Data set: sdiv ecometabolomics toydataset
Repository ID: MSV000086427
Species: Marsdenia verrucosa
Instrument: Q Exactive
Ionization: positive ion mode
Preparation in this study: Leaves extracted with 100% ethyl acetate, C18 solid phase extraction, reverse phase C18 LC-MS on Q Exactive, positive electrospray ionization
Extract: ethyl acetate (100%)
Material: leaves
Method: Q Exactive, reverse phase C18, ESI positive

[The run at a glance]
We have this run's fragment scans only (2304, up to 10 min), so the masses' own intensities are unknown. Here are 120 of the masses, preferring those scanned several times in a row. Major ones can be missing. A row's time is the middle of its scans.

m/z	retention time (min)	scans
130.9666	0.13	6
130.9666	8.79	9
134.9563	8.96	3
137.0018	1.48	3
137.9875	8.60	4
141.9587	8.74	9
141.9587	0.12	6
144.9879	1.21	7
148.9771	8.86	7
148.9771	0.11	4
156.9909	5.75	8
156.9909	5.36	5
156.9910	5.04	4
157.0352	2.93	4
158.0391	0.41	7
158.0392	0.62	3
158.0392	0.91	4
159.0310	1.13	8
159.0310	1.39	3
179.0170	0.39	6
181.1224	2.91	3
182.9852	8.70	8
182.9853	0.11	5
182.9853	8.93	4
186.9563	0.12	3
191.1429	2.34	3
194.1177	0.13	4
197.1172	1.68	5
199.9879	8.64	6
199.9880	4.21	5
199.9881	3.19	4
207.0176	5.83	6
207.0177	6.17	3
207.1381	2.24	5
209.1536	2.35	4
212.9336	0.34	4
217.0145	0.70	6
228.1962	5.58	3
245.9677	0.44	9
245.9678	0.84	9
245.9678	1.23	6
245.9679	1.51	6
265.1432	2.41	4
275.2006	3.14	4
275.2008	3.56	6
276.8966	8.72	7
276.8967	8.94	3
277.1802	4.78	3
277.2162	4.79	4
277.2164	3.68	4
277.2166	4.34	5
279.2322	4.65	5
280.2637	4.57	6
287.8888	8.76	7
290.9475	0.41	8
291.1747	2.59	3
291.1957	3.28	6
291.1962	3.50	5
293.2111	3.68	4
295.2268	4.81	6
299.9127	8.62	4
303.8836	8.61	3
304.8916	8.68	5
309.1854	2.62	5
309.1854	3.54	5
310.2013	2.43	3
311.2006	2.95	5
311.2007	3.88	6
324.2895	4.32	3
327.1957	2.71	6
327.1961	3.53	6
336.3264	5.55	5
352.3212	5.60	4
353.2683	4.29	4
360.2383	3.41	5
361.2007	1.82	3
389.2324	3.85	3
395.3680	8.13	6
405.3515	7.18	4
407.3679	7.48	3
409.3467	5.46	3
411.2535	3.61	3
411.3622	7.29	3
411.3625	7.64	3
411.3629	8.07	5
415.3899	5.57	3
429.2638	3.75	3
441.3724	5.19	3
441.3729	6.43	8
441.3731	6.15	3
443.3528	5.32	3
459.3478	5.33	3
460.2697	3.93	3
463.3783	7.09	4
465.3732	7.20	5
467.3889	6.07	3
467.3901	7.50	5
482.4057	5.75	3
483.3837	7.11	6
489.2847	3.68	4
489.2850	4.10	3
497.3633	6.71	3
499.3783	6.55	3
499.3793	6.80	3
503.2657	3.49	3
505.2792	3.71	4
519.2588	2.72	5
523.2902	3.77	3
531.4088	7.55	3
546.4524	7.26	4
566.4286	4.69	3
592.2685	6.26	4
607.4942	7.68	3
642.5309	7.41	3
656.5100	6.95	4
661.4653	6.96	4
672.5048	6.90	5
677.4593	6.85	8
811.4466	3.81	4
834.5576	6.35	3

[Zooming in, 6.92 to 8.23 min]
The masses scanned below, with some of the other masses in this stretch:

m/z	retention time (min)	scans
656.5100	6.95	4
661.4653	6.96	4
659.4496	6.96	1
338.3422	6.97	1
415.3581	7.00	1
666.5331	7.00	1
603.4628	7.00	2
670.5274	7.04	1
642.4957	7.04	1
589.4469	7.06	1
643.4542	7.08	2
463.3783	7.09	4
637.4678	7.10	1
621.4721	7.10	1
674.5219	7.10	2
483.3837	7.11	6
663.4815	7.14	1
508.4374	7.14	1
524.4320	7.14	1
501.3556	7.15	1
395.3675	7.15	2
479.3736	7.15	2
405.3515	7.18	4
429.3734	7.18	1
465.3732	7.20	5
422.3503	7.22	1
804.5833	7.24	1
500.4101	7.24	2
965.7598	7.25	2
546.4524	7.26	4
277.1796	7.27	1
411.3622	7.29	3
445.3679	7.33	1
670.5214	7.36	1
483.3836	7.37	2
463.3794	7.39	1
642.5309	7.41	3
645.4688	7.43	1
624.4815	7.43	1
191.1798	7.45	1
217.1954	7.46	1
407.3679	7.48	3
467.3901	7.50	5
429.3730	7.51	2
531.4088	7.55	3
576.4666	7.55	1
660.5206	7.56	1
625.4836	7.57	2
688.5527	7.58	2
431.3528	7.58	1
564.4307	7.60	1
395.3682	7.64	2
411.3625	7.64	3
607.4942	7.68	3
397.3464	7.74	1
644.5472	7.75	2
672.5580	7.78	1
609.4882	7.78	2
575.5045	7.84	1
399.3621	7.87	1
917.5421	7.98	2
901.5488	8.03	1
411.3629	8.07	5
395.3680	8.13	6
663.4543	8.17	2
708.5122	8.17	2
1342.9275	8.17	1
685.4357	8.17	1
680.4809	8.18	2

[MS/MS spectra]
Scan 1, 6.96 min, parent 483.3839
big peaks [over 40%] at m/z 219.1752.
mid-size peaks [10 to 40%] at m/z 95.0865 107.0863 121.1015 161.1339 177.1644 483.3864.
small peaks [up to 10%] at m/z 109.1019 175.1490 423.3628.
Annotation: C32H51O3+; most likely C32H50O3 as [M+H]+. No structure assigned.
Fragment ions: 95.0865 C7H11+ | 107.0863 C8H11+ | 109.1019 C8H13+ | 161.1339 C12H17+ | 175.1490 C13H19+ | 177.1644 C13H21+ | 219.1752 C15H23O+ | 423.3628 C30H47O+ loss of C2H4O2 | 483.3864 C32H51O3+ precursor

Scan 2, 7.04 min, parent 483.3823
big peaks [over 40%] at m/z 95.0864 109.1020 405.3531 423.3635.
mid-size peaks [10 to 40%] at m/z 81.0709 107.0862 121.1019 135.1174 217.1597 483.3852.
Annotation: C32H51O3+; most likely C32H50O3 as [M+H]+. No structure assigned.
Fragment ions: 81.0709 C6H9+ | 95.0864 C7H11+ | 107.0862 C8H11+ | 109.1020 C8H13+ | 135.1174 C10H15+ | 217.1597 C15H21O+ | 405.3531 C30H45+ loss of C2H6O3 | 423.3635 C30H47O+ loss of C2H4O2 | 483.3852 C32H51O3+ precursor

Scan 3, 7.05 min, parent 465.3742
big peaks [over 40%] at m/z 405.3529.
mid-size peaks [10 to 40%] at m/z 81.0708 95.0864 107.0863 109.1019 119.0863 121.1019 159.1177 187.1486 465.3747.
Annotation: Ion formula C32H49O2+; adduct and structure open.
Fragment ions: 81.0708 C6H9+ | 95.0864 C7H11+ | 107.0863 C8H11+ | 109.1019 C8H13+ | 119.0863 C9H11+ | 159.1177 C12H15+ | 187.1486 C14H19+ | 405.3529 C30H45+ loss of C2H4O2 | 465.3747 C32H49O2+ precursor

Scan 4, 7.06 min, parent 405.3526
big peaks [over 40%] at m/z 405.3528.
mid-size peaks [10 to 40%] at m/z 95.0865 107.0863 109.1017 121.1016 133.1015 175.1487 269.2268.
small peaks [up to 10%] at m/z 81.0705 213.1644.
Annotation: Ion formula C30H45+; adduct and structure open. Possibly formed in the source.
Fragment ions: 81.0705 C6H9+ | 95.0865 C7H11+ | 107.0863 C8H11+ | 109.1017 C8H13+ | 175.1487 C13H19+ | 213.1644 C16H21+ | 269.2268 C20H29+ | 405.3528 C30H45+ precursor

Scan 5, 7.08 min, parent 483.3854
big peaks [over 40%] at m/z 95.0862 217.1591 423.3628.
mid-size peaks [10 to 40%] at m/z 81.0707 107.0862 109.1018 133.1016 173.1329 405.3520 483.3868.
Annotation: C32H51O3+; most likely C32H50O3 as [M+H]+. No structure assigned.
Fragment ions: 81.0707 C6H9+ | 95.0862 C7H11+ | 107.0862 C8H11+ | 109.1018 C8H13+ | 173.1329 C13H17+ | 217.1591 C15H21O+ | 405.3520 C30H45+ loss of C2H6O3 | 423.3628 C30H47O+ loss of C2H4O2 | 483.3868 C32H51O3+ precursor

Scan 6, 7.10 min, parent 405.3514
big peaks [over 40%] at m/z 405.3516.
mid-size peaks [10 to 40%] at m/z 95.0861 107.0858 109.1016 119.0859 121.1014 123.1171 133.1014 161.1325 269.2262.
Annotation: Best ion formula, uncertain: C30H45+. Possibly formed in the source.
Fragment ions: 95.0861 C7H11+ | 107.0858 C8H11+ | 109.1016 C8H13+ | 119.0859 C9H11+ | 123.1171 C9H15+ | 161.1325 C12H17+ | 269.2262 C20H29+ | 405.3516 C30H45+ precursor

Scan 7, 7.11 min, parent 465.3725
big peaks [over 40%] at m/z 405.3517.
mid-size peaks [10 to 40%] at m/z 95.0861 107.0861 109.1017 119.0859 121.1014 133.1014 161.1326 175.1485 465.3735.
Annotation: Ion formula C32H49O2+; adduct and structure open.
Fragment ions: 95.0861 C7H11+ | 107.0861 C8H11+ | 109.1017 C8H13+ | 119.0859 C9H11+ | 161.1326 C12H17+ | 175.1485 C13H19+ | 405.3517 C30H45+ loss of C2H4O2 | 465.3735 C32H49O2+ precursor

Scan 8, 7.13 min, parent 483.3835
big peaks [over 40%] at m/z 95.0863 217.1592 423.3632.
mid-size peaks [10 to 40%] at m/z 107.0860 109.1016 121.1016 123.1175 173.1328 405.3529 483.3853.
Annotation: C32H51O3+; most likely C32H50O3 as [M+H]+. No structure assigned.
Fragment ions: 95.0863 C7H11+ | 107.0860 C8H11+ | 109.1016 C8H13+ | 123.1175 C9H15+ | 173.1328 C13H17+ | 217.1592 C15H21O+ | 405.3529 C30H45+ loss of C2H6O3 | 423.3632 C30H47O+ loss of C2H4O2 | 483.3853 C32H51O3+ precursor

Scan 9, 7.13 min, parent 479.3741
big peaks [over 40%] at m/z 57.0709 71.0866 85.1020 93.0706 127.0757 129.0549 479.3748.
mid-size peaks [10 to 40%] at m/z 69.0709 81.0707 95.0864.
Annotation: Best ion formula, uncertain: C29H51O5+. Another ion of the same compound would help confirm this.
Fragment ions: 57.0709 C4H9+ | 69.0709 C5H9+ | 71.0866 C5H11+ | 81.0707 C6H9+ | 85.1020 C6H13+ | 93.0706 C7H9+ | 95.0864 C7H11+ | 127.0757 C7H11O2+ | 129.0549 C6H9O3+ | 479.3748 C29H51O5+ precursor

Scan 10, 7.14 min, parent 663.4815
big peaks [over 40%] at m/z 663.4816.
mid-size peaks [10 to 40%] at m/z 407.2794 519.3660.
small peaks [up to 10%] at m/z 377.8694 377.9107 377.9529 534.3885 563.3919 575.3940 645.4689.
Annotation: C37H68NaO8+; most likely C37H68O8 as [M+Na]+. No structure assigned.
Fragment ions: 519.3660 C29H52NaO6+ | 563.3919 C31H56NaO7+ | 575.3940 C32H56NaO7+ loss of C5H12O | 663.4816 C37H68NaO8+ precursor
Possible structures for C37H68O8 [M+Na]+ (probability): 17% CCCCC(CC)C(=O)OCC(COC(=O)C(CC)CCCC)(COC(=O)C(CC)CCCC)COC(=O)C(CC)CCCC | 17% [3-octanoyloxy-2,2-bis(octanoyloxymethyl)propyl] octanoate, CCCCCCCC(=O)OCC(COC(=O)CCCCCCC)(COC(=O)CCCCCCC)COC(=O)CCCCCCC | 6% 6,16,22,32-tetrahydroxyheptatriacontane-8,14,24,30-tetrone, CCCCCC(O)CC(=O)CCCCCC(=O)CC(O)CCCCCC(O)CC(=O)CCCCCC(=O)CC(O)CCCCC | 5% CC(C)CCCCC(=O)OCC(COC(=O)CCCCC(C)C)(COC(=O)CCCCC(C)C)COC(=O)CCCCC(C)C | 55% other

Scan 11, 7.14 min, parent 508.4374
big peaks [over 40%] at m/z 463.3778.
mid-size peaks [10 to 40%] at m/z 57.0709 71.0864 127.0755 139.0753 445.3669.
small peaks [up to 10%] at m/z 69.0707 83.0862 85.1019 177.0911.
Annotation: Best ion formula, uncertain: C31H58NO4+.
Fragment ions: 57.0709 C4H9+ | 69.0707 C5H9+ | 71.0864 C5H11+ | 83.0862 C6H11+ | 85.1019 C6H13+ | 127.0755 C7H11O2+ | 139.0753 C8H11O2+ | 177.0911 C11H13O2+ | 463.3778 C29H51O4+ loss of C2H7N

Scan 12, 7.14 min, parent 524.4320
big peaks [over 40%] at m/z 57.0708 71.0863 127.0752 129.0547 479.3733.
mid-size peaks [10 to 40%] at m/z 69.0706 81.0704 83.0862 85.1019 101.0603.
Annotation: Best ion formula, uncertain: C31H58NO5+.
Fragment ions: 57.0708 C4H9+ | 69.0706 C5H9+ | 71.0863 C5H11+ | 81.0704 C6H9+ | 83.0862 C6H11+ | 85.1019 C6H13+ | 101.0603 C5H9O2+ | 127.0752 C7H11O2+ | 129.0547 C6H9O3+ | 479.3733 C29H51O5+ loss of C2H7N

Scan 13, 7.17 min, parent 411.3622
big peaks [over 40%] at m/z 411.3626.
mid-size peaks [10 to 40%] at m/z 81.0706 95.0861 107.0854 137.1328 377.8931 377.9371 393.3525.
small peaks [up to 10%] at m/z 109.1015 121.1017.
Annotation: Ion formula C29H47O+; adduct and structure open. Class: Steroids and steroid derivatives.
Fragment ions: 81.0706 C6H9+ | 95.0861 C7H11+ | 107.0854 C8H11+ | 109.1015 C8H13+ | 137.1328 C10H17+ | 393.3525 C29H45+ loss of H2O | 411.3626 C29H47O+ precursor

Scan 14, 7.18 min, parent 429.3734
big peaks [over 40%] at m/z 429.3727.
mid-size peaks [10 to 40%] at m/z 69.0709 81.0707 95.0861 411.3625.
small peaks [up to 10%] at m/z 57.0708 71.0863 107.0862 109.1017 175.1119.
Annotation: Tentatively CCC(CCC(C)C1CCC2C3C(=O)C=C4CC(O)CCC4(C)C3CCC12C)C(C)C or a related isomer (C29H48O2, [M+H]+).
Fragment ions: 57.0708 C4H9+ | 69.0709 C5H9+ | 71.0863 C5H11+ | 81.0707 C6H9+ | 95.0861 C7H11+ | 107.0862 C8H11+ | 109.1017 C8H13+ | 175.1119 C12H15O+ | 411.3625 C29H47O+ loss of H2O | 429.3727 C29H49O2+ precursor
Possible structures for C29H48O2 [M+H]+ (probability): 46% CCC(CCC(C)C1CCC2C3C(=O)C=C4CC(O)CCC4(C)C3CCC12C)C(C)C | 8% Stigmastane-3,6-dione, CCC(CCC(C)C1CCC2C3CC(=O)C4CC(=O)CCC4(C)C3CCC12C)C(C)C | 4% CCC(CCC(C)C1CCC2C3C(C=O)=C4CC(O)CCC4(C)C3CCC12C)C(C)C | 3% CCC(CCC(C)C1CCC2C3C(=O)C(=O)C4CCCCC4(C)C3CCC12C)C(C)C | 39% other

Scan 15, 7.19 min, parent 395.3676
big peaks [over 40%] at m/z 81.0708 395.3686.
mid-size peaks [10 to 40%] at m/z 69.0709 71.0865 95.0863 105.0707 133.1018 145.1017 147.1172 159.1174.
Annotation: C29H47+; most likely C29H50O2 as [M+H-2H2O]+. No structure assigned.
Fragment ions: 69.0709 C5H9+ | 71.0865 C5H11+ | 81.0708 C6H9+ | 95.0863 C7H11+ | 105.0707 C8H9+ | 145.1017 C11H13+ | 147.1172 C11H15+ | 159.1174 C12H15+ | 395.3686 C29H47+ precursor

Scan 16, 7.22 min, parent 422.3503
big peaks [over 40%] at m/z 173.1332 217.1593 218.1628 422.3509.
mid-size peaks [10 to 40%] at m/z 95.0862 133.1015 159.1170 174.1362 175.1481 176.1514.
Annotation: Best ion formula, uncertain: C30H45O+. The selected precursor is its M+1 isotope peak.

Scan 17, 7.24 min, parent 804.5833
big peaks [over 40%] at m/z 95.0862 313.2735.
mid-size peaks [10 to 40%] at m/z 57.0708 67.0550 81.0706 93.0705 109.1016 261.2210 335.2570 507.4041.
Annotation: Low-mass fragments fit 109.1016 C8H13+, 95.0862 C7H11+, 93.0705 C7H9+, 81.0706 C6H9+, 67.0550 C5H7+, 57.0708 C4H9+.

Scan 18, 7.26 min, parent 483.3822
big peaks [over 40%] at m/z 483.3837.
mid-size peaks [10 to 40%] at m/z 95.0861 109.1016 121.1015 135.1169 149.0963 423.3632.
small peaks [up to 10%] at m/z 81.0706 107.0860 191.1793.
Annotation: Ion formula C32H51O3+; adduct and structure open. Class: Prenol lipids. This scan alone may not settle the call.
Fragment ions: 81.0706 C6H9+ | 95.0861 C7H11+ | 107.0860 C8H11+ | 109.1016 C8H13+ | 135.1169 C10H15+ | 149.0963 C10H13O+ | 191.1793 C14H23+ | 423.3632 C30H47O+ loss of C2H4O2 | 483.3837 C32H51O3+ precursor

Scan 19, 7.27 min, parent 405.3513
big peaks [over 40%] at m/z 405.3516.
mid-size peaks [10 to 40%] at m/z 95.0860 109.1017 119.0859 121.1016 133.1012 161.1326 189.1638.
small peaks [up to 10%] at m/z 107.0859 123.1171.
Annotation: Ion formula C30H45+; adduct and structure open.
Fragment ions: 95.0860 C7H11+ | 107.0859 C8H11+ | 109.1017 C8H13+ | 119.0859 C9H11+ | 123.1171 C9H15+ | 161.1326 C12H17+ | 189.1638 C14H21+ | 405.3516 C30H45+ precursor

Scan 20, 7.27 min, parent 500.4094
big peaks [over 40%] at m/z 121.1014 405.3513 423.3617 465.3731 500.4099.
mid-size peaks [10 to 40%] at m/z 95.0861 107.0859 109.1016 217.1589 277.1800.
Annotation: C32H54NO3+; most likely C32H50O3 as [M+NH4]+. No structure assigned.
Fragment ions: 95.0861 C7H11+ | 107.0859 C8H11+ | 109.1016 C8H13+ | 217.1589 C15H21O+ | 277.1800 C17H25O3+ | 405.3513 C30H45+ | 423.3617 C30H47O+ loss of C2H7NO2 | 465.3731 C32H49O2+ loss of H2O + NH3 | 500.4099 C32H54NO3+ precursor

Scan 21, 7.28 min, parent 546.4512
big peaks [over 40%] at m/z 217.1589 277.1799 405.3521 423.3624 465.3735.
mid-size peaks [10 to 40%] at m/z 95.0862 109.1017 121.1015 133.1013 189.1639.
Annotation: Ion formula C34H60NO4+; adduct and structure open.
Fragment ions: 95.0862 C7H11+ | 109.1017 C8H13+ | 189.1639 C14H21+ | 217.1589 C15H21O+ | 277.1799 C17H25O3+ | 465.3735 C32H49O2+

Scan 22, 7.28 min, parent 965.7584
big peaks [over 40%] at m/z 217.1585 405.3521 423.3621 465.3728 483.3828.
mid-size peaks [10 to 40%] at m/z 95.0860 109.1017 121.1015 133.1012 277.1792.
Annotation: Comes out with scan 20, and the two masses fit one molecule, C32H50O3, as [M+NH4]+ there and [2M+H]+ here. The ion is then C64H101O6+.
Fragment ions: 95.0860 C7H11+ | 109.1017 C8H13+ | 217.1585 C15H21O+ | 405.3521 C30H45+ | 423.3621 C30H47O+ | 465.3728 C32H49O2+ | 483.3828 C32H51O3+

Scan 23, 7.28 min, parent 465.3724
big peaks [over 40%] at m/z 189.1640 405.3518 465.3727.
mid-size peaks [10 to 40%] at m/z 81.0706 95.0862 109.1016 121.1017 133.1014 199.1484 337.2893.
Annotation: Elutes with scan 20, and together they fit one molecule, C32H50O3, as [M+NH4]+ there and [M+H-H2O]+ here. That would make the ion C32H49O2+.
Fragment ions: 81.0706 C6H9+ | 95.0862 C7H11+ | 109.1016 C8H13+ | 189.1640 C14H21+ | 199.1484 C15H19+ | 337.2893 C25H37+ | 405.3518 C30H45+ loss of C2H4O2 | 465.3727 C32H49O2+ precursor

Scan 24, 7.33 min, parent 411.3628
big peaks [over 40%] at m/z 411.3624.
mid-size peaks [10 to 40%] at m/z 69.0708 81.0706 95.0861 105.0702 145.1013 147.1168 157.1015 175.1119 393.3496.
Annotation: C29H47O+; most likely C29H46O as [M+H]+. No structure assigned. Class: Steroids and steroid derivatives.
Fragment ions: 69.0708 C5H9+ | 81.0706 C6H9+ | 95.0861 C7H11+ | 105.0702 C8H9+ | 145.1013 C11H13+ | 147.1168 C11H15+ | 157.1015 C12H13+ | 175.1119 C12H15O+ | 411.3624 C29H47O+ precursor
Possible structures (probability): 32% Stigmasta-3,5-dien-7-one, CCC(CCC(C)C1CCC2C3C(=O)C=C4C=CCCC4(C)C3CCC12C)C(C)C as [M+H]+ | 6% CCC(CCC(C)C1CCC2C3C(=O)C=C4CC(O)CCC4(C)C3CCC12C)C(C)C as [M+H-H2O]+ | 4% Stigmasta-4,6-dien-3-one, CCC(CCC(C)C1CCC2C3C=CC4=CC(=O)CCC4(C)C3CCC12C)C(C)C as [M+H]+ | 58% other

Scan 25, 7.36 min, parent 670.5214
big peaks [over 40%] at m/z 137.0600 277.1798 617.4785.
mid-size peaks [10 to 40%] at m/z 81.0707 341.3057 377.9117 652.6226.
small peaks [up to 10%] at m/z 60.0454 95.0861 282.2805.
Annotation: Low-mass fragments fit 95.0861 C7H11+, 81.0707 C6H9+.

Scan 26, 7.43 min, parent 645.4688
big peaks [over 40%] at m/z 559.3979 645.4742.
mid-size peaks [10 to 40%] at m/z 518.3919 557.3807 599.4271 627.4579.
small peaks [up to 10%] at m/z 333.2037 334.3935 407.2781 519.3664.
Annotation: C37H66NaO7+; most likely C37H66O7 as [M+Na]+. No structure assigned. This scan alone may not settle the call.
Fragment ions: 333.2037 C18H30NaO4+ | 407.2781 C22H40NaO5+ | 519.3664 C29H52NaO6+ | 557.3807 C32H54NaO6+ loss of C5H12O | 559.3979 C32H56NaO6+ loss of C5H10O | 645.4742 C37H66NaO7+ precursor
Possible structures for C37H66O7 [M+Na]+ (probability): 14% Bullatacin, CCCCCCCCCCC(O)C1CCC(C2CCC(C(O)CCCCCCCCCCC(O)CC3=CC(C)OC3=O)O2)O1 | 8% Squamocin, CCCCCCC(O)CCCC(O)C1CCC(C2CCC(C(O)CCCCCCCCCCCCC3=CC(C)OC3=O)O2)O1 | 8% Bullatacinone, CCCCCCCCCCC(O)C1CCC(C2CCC(C(O)CCCCCCCCCCC3CC(CC(C)=O)C(=O)O3)O2)O1 | 7% Squamostatin-D, CCCCCCCCCCC(O)C1CCC(C(O)CCC(O)C2CCC(CCCCCCCCCC3=CC(C)OC3=O)O2)O1 | 3% gigantetronenin, CCCCCCCCCCCCC=CCCC(O)C(O)CCC(O)C1CCC(CCCCCC(O)CC2=CC(C)OC2=O)O1 | 60% other

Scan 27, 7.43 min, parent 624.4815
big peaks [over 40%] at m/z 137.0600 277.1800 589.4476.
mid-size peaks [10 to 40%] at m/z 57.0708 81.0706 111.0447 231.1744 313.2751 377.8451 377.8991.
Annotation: Neutral losses: H2O + NH3 to 589.4476. Low-mass fragments fit 111.0447 C6H7O2+, 81.0706 C6H9+, 57.0708 C4H9+. Candidate ion formulas, none certain: C36H66NO7+, score 0.28.

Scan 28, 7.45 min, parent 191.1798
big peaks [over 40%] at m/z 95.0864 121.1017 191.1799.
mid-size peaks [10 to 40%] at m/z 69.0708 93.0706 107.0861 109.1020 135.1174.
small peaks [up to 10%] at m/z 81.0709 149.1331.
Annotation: Ion formula C14H23+; adduct and structure open.
Fragment ions: 69.0708 C5H9+ | 81.0709 C6H9+ | 93.0706 C7H9+ loss of C7H14 | 95.0864 C7H11+ loss of C7H12 | 107.0861 C8H11+ loss of C6H12 | 109.1020 C8H13+ loss of C6H10 | 135.1174 C10H15+ loss of C4H8 | 149.1331 C11H17+ loss of C3H6 | 191.1799 C14H23+ precursor

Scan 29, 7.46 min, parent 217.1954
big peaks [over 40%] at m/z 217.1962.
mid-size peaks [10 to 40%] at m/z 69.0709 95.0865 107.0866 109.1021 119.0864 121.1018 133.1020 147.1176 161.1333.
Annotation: Ion formula C16H25+; adduct and structure open.
Fragment ions: 69.0709 C5H9+ | 95.0865 C7H11+ | 107.0866 C8H11+ | 109.1021 C8H13+ | 119.0864 C9H11+ loss of C7H14 | 147.1176 C11H15+ loss of C5H10 | 161.1333 C12H17+ loss of C4H8 | 217.1962 C16H25+ precursor

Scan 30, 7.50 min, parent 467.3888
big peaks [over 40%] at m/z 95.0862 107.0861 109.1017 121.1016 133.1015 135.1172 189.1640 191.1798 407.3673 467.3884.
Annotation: Ion formula C32H51O2+; adduct and structure open.
Fragment ions: 95.0862 C7H11+ | 107.0861 C8H11+ | 109.1017 C8H13+ | 135.1172 C10H15+ | 189.1640 C14H21+ | 191.1798 C14H23+ | 407.3673 C30H47+ loss of C2H4O2 | 467.3884 C32H51O2+ precursor

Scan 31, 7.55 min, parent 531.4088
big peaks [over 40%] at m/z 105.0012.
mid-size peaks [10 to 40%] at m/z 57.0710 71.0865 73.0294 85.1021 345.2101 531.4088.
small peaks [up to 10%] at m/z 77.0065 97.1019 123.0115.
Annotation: [M+H]+ of C30H58O5S; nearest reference CCCCCCCCCCCCOC(=O)CCSCCC(=O)OCCCCCCC(O)CCCCC, or a close isomer. The spectrum does not place double bonds or branches.
Fragment ions: 71.0865 C5H11+ | 73.0294 C3H5O2+ | 77.0065 C2H5OS+ | 85.1021 C6H13+ | 97.1019 C7H13+ | 105.0012 C3H5O2S+ | 123.0115 C3H7O3S+ | 345.2101 C18H33O4S+ | 531.4088 C30H59O5S+ precursor

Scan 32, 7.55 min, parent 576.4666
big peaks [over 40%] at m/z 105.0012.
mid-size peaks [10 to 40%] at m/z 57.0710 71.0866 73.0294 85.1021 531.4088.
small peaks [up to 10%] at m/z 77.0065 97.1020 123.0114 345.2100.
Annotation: C32H66NO5S+; most likely C32H62O5S as [M+NH4]+. No structure assigned.
Fragment ions: 57.0710 C4H9+ | 71.0866 C5H11+ | 73.0294 C3H5O2+ | 77.0065 C2H5OS+ | 85.1021 C6H13+ | 97.1020 C7H13+ | 105.0012 C3H5O2S+ | 123.0114 C3H7O3S+ | 531.4088 C30H59O5S+ loss of C2H7N
Possible structures for C32H62O5S [M+NH4]+ (probability): 20% CCCCCCCCCCCCCCOC(=O)CCS(=O)CCC(=O)OCCCCCCCCCCCC (in silico) | 80% other

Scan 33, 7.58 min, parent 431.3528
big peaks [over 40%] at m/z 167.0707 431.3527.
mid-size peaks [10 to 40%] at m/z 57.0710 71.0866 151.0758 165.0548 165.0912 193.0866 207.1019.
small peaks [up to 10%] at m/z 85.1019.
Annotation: Ion formula C28H47O3+; adduct and structure open. Class: Prenol lipids.
Fragment ions: 57.0710 C4H9+ | 71.0866 C5H11+ | 85.1019 C6H13+ | 151.0758 C9H11O2+ | 165.0548 C9H9O3+ | 165.0912 C10H13O2+ | 167.0707 C9H11O3+ | 193.0866 C11H13O3+ | 207.1019 C12H15O3+ | 431.3527 C28H47O3+ precursor

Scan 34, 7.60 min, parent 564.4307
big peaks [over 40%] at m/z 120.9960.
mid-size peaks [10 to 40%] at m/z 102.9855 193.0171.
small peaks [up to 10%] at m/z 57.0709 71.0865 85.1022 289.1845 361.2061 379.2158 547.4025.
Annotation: Tentatively Propanoic acid, 3,3'-sulfonylbis-, didodecyl ester, CCCCCCCCCCCCOC(=O)CCS(=O)(=O)CCC(=O)OCCCCCCCCCCCC or a related isomer (C30H58O6S, [M+NH4]+).
Fragment ions: 57.0709 C4H9+ | 71.0865 C5H11+ | 85.1022 C6H13+ | 102.9855 C3H3O2S+ | 120.9960 C3H5O3S+ | 193.0171 C6H9O5S+ | 289.1845 C15H29O3S+ | 379.2158 C18H35O6S+

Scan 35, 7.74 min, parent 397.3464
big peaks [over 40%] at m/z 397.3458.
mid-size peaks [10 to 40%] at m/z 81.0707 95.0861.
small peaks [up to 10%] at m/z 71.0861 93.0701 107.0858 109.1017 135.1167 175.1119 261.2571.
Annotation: C28H45O+; most likely C28H44O as [M+H]+. No structure assigned.
Fragment ions: 71.0861 C5H11+ | 81.0707 C6H9+ | 93.0701 C7H9+ | 95.0861 C7H11+ | 107.0858 C8H11+ | 109.1017 C8H13+ | 135.1167 C10H15+ | 175.1119 C12H15O+ | 397.3458 C28H45O+ precursor
Possible structures for C28H44O [M+H]+ (probability): 10% campesta-3,5-dien-7-one, CC(C)C(C)CCC(C)C1CCC2C3C(=O)C=C4C=CCCC4(C)C3CCC12C | 90% other

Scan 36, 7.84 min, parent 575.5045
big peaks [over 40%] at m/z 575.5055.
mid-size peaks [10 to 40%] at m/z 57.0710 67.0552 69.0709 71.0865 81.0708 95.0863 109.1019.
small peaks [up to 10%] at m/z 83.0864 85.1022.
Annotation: C37H67O4+; most likely C37H68O5 as [M+H-H2O]+. No structure assigned. Class: Glycerolipids.
Fragment ions: 57.0710 C4H9+ | 67.0552 C5H7+ | 69.0709 C5H9+ | 71.0865 C5H11+ | 81.0708 C6H9+ | 83.0864 C6H11+ | 85.1022 C6H13+ | 95.0863 C7H11+ | 109.1019 C8H13+ | 575.5055 C37H67O4+ precursor

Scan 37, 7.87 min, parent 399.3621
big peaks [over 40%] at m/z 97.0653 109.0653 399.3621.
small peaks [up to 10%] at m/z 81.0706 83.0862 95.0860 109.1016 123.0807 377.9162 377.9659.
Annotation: Tentatively campest-4-en-3-one, CC(C)C(C)CCC(C)C1CCC2C3CCC4=CC(=O)CCC4(C)C3CCC12C (C28H46O, [M+H]+). Class: Steroids and steroid derivatives.
Fragment ions: 81.0706 C6H9+ | 83.0862 C6H11+ | 95.0860 C7H11+ | 97.0653 C6H9O+ | 109.0653 C7H9O+ | 109.1016 C8H13+ | 123.0807 C8H11O+ | 399.3621 C28H47O+ precursor
Possible structures for C28H46O [M+H]+ (probability): 68% campest-4-en-3-one, CC(C)C(C)CCC(C)C1CCC2C3CCC4=CC(=O)CCC4(C)C3CCC12C | 3% CCC(C)CCCC(C)C1CCC2C3CCC4=CC(=O)CCC4(C)C3CCC12C | 29% other

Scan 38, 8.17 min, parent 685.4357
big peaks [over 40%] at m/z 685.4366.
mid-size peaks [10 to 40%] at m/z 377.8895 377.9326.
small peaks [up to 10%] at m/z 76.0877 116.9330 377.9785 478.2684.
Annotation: Best ion formula, uncertain: C42H63NaO4P+. Another ion of the same compound would help confirm this.

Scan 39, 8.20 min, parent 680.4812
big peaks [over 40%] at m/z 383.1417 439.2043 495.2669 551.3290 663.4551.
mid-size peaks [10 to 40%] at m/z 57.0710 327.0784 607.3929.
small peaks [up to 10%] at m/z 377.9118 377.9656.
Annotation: [M+NH4]+ of C42H63O4P, probably Tris(2,4-di-tert-butylphenyl)phosphate, CC(C)(C)c1ccc(OP(=O)(Oc2ccc(C(C)(C)C)cc2C(C)(C)C)Oc2ccc(C(C)(C)C)cc2C(C)(C)C)c(C(C)(C)C)c1.
Fragment ions: 57.0710 C4H9+ (piece *C(C)(C)C) | 327.0784 C18H16O4P+ | 383.1417 C22H24O4P+ | 439.2043 C26H32O4P+ | 495.2669 C30H40O4P+ | 551.3290 C34H48O4P+ | 607.3929 C38H56O4P+ loss of C4H11N | 663.4551 C42H64O4P+ loss of NH3
Possible structures for C42H63O4P [M+NH4]+ (probability): 84% Tris(2,4-di-tert-butylphenyl)phosphate, CC(C)(C)c1ccc(OP(=O)(Oc2ccc(C(C)(C)C)cc2C(C)(C)C)Oc2ccc(C(C)(C)C)cc2C(C)(C)C)c(C(C)(C)C)c1 | 16% other

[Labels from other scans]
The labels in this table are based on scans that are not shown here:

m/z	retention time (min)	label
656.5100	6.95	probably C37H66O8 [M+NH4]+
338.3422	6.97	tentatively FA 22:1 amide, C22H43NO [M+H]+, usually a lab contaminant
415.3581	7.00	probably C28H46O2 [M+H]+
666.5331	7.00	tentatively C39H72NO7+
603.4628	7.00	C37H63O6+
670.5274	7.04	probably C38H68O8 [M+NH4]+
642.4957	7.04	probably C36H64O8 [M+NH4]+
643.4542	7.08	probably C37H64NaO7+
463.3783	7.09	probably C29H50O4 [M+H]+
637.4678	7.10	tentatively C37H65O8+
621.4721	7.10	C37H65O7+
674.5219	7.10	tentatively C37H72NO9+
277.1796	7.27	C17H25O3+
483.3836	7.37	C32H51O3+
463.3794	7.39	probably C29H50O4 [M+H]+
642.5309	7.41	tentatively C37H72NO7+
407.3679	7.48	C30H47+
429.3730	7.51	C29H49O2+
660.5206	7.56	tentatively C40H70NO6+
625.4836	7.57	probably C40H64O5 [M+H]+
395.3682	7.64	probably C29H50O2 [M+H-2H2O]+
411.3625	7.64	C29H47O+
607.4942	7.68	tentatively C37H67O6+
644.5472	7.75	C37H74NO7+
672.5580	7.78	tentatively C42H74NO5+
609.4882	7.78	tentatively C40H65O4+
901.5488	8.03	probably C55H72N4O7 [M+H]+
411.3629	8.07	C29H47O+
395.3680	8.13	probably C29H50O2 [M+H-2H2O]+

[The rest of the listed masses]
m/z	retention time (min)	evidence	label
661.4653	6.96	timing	probably [M+Na]+ of the molecule that gives 656.5100 (C37H66O8)
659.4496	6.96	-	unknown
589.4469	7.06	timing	probably [M+H-2H2O]+ of the molecule that gives 642.4957 (C36H64O8)
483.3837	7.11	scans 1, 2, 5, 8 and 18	probably C32H50O3 [M+H]+
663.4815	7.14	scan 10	probably C37H68O8 [M+Na]+
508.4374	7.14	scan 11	tentatively C31H58NO4+
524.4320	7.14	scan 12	tentatively C31H58NO5+
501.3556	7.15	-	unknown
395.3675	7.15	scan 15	probably C29H50O2 [M+H-2H2O]+
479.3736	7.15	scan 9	tentatively C29H51O5+
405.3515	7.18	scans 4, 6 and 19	probably C30H45+
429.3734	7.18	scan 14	tentatively CCC(CCC(C)C1CCC2C3C(=O)C=C4CC(O)CCC4(C)C3CCC12C)C(C)C or an isomer, C29H48O2 [M+H]+
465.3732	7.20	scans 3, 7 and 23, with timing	probably [M+H-H2O]+ of the molecule that gives 500.4101 (C32H50O3)
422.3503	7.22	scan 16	perhaps an isotope peak of C30H45O+
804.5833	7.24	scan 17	unknown
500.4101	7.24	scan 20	probably C32H50O3 [M+NH4]+
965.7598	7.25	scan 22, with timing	probably [2M+H]+ of the molecule that gives 500.4101 (C32H50O3)
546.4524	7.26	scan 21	C34H60NO4+
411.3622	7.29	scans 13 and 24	probably C29H46O [M+H]+
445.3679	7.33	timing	probably [M+H-H2O]+ of the molecule that gives 463.3794 (C29H50O4)
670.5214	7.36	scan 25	unknown
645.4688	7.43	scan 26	probably C37H66O7 [M+Na]+
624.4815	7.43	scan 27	unknown
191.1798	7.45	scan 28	C14H23+
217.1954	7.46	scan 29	C16H25+
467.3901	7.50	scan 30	C32H51O2+
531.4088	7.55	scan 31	tentatively CCCCCCCCCCCCOC(=O)CCSCCC(=O)OCCCCCCC(O)CCCCC or an isomer, C30H58O5S [M+H]+, usually a lab contaminant
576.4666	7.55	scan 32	probably C32H62O5S [M+NH4]+
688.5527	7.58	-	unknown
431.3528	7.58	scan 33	C28H47O3+
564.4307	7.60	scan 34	tentatively Propanoic acid, 3,3'-sulfonylbis-, didodecyl ester or an isomer, C30H58O6S [M+NH4]+, usually a lab contaminant
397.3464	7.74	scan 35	probably C28H44O [M+H]+
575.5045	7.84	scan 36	probably C37H68O5 [M+H-H2O]+
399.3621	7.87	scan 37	tentatively campest-4-en-3-one, C28H46O [M+H]+
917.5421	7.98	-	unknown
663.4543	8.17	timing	probably [M+H]+ of the molecule that gives 680.4809 (likely Tris(2,4-di-tert-butylphenyl)phosphate), usually a lab contaminant
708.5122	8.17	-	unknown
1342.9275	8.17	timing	probably [2M+NH4]+ of the molecule that gives 680.4809 (likely Tris(2,4-di-tert-butylphenyl)phosphate), usually a lab contaminant
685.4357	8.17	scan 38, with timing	probably [M+Na]+ of the molecule that gives 680.4809 (likely Tris(2,4-di-tert-butylphenyl)phosphate), usually a lab contaminant
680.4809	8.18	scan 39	likely Tris(2,4-di-tert-butylphenyl)phosphate, C42H63O4P [M+NH4]+, usually a lab contaminant

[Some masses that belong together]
- At 6.95 min, 2 masses probably come from one molecule, C37H66O8: 656.5100 [M+NH4]+ and 661.4653 [M+Na]+.
- At 7.04 min, 2 masses probably come from one molecule, C36H64O8: 642.4957 [M+NH4]+ and 589.4469 [M+H-2H2O]+.
- At 7.24 min, 3 masses probably come from one molecule, C32H50O3: 500.4101 [M+NH4]+, 465.3732 [M+H-H2O]+ and 965.7598 [2M+H]+.
- At 7.39 min, 2 masses probably come from one molecule, C29H50O4: 463.3794 [M+H]+ and 445.3679 [M+H-H2O]+.
- At 8.18 min, 4 masses probably come from one molecule, likely Tris(2,4-di-tert-butylphenyl)phosphate (C42H63O4P), usually a lab contaminant: 680.4809 [M+NH4]+, 663.4543 [M+H]+, 685.4357 [M+Na]+ and 1342.9275 [2M+NH4]+.